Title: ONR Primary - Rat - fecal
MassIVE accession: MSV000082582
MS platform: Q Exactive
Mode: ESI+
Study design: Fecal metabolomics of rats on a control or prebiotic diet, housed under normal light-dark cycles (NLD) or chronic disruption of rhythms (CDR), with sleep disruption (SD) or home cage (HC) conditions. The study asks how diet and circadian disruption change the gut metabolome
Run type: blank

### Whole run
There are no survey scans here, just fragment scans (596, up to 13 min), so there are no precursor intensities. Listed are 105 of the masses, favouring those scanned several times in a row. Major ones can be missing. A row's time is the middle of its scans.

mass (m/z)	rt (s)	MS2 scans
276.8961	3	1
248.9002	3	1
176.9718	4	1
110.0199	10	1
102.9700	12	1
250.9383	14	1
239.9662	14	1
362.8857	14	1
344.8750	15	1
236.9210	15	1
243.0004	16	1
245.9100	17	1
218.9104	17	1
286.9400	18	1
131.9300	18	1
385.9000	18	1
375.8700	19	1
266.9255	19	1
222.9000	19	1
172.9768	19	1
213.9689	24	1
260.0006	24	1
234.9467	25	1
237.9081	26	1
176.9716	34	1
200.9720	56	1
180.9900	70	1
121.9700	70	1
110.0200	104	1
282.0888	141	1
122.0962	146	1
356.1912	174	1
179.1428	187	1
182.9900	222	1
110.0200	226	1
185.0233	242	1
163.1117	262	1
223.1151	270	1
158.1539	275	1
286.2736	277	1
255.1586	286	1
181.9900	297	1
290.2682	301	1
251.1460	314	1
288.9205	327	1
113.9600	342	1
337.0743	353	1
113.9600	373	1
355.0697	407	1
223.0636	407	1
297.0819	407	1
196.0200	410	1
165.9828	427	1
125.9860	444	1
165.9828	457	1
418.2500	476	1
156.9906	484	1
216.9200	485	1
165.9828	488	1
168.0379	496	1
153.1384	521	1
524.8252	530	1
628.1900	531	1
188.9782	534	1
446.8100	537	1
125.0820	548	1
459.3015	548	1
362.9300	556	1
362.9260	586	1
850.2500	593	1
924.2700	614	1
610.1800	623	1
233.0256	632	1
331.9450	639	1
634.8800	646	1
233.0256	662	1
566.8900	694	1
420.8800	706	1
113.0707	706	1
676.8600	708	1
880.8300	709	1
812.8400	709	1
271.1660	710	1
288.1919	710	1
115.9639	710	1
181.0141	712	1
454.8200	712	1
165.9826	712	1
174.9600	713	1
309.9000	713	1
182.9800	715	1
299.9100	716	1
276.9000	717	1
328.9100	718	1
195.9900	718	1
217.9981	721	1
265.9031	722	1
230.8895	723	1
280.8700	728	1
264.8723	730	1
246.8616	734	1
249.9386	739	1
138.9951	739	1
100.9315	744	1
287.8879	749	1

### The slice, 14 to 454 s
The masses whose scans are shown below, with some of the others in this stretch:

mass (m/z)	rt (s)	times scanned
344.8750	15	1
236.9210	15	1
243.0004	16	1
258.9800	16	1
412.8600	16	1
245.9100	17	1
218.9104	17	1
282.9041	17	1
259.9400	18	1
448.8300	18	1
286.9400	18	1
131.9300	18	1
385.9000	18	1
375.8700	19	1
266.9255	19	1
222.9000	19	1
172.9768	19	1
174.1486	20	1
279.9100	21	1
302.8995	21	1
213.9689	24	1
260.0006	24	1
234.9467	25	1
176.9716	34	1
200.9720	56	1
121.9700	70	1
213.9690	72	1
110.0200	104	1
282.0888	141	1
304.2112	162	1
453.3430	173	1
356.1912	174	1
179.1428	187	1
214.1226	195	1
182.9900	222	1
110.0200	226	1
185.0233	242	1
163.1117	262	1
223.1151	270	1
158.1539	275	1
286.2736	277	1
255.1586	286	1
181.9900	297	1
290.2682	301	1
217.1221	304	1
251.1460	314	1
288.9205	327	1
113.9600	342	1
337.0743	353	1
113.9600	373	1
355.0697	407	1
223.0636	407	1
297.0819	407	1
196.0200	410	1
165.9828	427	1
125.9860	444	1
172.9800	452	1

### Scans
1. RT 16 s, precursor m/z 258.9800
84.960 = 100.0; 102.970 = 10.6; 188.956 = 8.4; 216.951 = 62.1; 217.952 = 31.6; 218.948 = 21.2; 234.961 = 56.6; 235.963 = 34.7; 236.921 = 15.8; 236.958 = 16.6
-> Reads as inorganic or metal-containing ion.

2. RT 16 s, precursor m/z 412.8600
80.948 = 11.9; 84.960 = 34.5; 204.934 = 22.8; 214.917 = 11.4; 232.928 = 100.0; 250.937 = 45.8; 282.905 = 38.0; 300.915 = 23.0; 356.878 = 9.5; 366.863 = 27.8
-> Reads as inorganic or metal-containing ion.

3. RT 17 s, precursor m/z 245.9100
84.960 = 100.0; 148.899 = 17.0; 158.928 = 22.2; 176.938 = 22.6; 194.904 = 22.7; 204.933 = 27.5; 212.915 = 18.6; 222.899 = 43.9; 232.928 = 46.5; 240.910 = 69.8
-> Reads as inorganic or metal-containing ion.

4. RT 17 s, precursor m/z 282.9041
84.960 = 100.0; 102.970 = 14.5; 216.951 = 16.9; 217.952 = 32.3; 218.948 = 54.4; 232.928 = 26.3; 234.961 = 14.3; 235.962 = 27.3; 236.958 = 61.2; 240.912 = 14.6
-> Reads as inorganic or metal-containing ion.

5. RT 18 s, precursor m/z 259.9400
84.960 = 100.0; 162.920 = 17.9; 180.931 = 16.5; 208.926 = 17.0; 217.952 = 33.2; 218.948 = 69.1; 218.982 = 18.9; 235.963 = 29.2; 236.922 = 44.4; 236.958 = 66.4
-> Reads as inorganic or metal-containing ion.

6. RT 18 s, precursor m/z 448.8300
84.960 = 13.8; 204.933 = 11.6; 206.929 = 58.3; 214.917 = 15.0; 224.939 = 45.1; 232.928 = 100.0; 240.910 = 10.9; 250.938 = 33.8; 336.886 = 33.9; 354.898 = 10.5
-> Reads as inorganic or metal-containing ion.

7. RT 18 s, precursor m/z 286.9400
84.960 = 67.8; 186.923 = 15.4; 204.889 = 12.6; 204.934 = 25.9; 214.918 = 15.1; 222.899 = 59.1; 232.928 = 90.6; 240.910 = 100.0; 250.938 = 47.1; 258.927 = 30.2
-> Reads as inorganic or metal-containing ion.

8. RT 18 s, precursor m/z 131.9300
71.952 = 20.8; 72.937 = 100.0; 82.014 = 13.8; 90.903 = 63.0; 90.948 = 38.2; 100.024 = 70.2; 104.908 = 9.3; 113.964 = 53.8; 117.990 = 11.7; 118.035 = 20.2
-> Reads as inorganic or metal-containing ion.

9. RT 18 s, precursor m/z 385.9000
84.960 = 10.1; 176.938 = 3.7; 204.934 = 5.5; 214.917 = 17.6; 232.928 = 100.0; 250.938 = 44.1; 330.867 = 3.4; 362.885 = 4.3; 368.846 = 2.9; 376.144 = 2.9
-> Reads as inorganic or metal-containing ion.

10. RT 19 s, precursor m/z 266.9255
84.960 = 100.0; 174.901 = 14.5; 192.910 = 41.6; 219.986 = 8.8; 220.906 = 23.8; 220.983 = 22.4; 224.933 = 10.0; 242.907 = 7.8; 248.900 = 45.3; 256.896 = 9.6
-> Reads as inorganic or metal-containing ion.

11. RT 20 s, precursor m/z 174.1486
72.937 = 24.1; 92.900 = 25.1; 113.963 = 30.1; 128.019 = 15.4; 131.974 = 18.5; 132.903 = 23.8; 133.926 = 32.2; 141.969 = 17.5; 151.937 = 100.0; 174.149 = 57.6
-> Ion C9H20NO2+, likely [M+H]+ of C9H19NO2; structure open. Much of the strong signal is not assigned to this ion.

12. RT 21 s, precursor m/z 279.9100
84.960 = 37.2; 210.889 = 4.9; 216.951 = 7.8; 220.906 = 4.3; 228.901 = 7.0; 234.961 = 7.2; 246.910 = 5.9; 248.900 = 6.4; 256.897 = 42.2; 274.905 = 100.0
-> Reads as inorganic or metal-containing ion.

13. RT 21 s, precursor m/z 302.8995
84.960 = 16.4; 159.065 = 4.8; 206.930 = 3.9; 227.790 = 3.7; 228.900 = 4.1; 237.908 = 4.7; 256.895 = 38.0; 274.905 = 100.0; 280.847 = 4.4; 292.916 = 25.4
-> Reads as inorganic or metal-containing ion.

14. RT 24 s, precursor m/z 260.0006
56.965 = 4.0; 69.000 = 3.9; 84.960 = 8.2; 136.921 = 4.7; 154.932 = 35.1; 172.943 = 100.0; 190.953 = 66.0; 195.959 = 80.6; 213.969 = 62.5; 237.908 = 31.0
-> Reads as inorganic or metal-containing ion.

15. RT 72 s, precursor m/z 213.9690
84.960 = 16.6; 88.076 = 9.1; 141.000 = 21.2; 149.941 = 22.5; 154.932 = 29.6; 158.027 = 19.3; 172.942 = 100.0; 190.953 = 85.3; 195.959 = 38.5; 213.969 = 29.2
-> Reads as inorganic or metal-containing ion.

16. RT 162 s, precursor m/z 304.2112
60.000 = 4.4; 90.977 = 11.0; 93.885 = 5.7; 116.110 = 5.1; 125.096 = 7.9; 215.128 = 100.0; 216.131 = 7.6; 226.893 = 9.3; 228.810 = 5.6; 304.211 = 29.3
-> Composition C15H30NO5+; not identified further. A better scan would help confirm this.
Fragment ions:
- 304.211 C15H30NO5+ precursor
- 215.128 C11H19O4+ (C4H11NO lost)
- 125.096 C8H13O+

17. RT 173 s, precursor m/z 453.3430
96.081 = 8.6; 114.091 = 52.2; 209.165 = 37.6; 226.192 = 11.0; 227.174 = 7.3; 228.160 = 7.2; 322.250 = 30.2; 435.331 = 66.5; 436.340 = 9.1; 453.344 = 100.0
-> Composition C24H45N4O4+; not identified further.
Fragment ions:
- 453.344 C24H45N4O4+ precursor
- 436.340 C24H44N4O3+•
- 322.250 C18H32N3O2+
- 228.160 C12H22NO3+
- 226.192 C12H24N3O+
- 209.165 C12H21N2O+
- 114.091 C6H12NO+
- 96.081 C6H10N+

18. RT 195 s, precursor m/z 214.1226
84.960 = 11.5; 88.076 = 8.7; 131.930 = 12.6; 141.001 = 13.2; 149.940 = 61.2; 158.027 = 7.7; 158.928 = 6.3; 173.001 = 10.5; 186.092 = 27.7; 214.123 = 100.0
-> Tentative composition C14H16NO+. This ion alone may not settle the call.

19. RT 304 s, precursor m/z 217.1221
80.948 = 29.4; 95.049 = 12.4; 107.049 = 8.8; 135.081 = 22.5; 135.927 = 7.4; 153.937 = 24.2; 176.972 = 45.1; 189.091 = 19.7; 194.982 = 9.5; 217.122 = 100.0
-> Composition C14H17O2+; not identified further. A better scan would help confirm this.

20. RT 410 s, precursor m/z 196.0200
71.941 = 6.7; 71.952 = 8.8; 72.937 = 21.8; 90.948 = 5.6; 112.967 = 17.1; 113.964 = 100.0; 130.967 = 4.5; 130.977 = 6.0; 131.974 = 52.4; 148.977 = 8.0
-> Reads as inorganic or metal-containing ion.

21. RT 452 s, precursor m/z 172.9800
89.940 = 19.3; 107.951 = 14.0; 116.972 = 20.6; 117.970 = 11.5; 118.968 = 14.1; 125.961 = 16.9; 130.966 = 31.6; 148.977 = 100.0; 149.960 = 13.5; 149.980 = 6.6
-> Reads as inorganic or metal-containing ion.

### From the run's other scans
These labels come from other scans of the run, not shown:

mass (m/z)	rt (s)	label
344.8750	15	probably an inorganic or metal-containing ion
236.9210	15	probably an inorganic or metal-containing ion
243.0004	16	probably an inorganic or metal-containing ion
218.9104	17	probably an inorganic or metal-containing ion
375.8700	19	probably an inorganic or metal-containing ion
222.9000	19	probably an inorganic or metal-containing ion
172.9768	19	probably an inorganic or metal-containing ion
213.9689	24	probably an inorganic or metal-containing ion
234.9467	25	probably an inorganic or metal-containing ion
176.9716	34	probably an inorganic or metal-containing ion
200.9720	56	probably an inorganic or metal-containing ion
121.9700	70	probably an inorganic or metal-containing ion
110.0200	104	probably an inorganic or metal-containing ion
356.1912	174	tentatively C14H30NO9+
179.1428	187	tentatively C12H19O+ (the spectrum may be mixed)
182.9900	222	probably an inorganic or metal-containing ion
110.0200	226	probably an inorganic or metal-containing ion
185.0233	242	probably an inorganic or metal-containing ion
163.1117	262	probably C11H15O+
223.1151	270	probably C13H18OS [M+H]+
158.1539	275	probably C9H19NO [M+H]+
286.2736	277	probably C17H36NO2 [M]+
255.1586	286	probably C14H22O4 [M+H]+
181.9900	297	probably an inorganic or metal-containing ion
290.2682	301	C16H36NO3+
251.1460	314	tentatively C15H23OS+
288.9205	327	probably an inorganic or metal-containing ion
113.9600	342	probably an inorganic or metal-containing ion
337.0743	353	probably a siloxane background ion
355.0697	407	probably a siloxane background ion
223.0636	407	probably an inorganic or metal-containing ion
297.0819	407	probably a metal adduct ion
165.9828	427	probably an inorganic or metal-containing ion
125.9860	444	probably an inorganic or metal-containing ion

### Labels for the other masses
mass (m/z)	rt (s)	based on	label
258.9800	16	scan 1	probably an inorganic or metal-containing ion
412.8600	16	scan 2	probably an inorganic or metal-containing ion
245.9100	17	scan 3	probably an inorganic or metal-containing ion
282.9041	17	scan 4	probably an inorganic or metal-containing ion
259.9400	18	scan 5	probably an inorganic or metal-containing ion
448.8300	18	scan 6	probably an inorganic or metal-containing ion
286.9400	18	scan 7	probably an inorganic or metal-containing ion
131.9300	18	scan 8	probably an inorganic or metal-containing ion
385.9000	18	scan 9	probably an inorganic or metal-containing ion
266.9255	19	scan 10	probably an inorganic or metal-containing ion
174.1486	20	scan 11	probably C9H19NO2 [M+H]+ (the spectrum may be mixed)
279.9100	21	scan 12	probably an inorganic or metal-containing ion
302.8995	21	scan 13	probably an inorganic or metal-containing ion
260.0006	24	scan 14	probably an inorganic or metal-containing ion
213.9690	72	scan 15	probably an inorganic or metal-containing ion
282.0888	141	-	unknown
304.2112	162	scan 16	probably C15H30NO5+
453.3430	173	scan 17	C24H45N4O4+
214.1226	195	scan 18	tentatively C14H16NO+
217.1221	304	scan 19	probably C14H17O2+
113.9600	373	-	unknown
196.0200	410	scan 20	probably an inorganic or metal-containing ion
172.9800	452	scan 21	probably an inorganic or metal-containing ion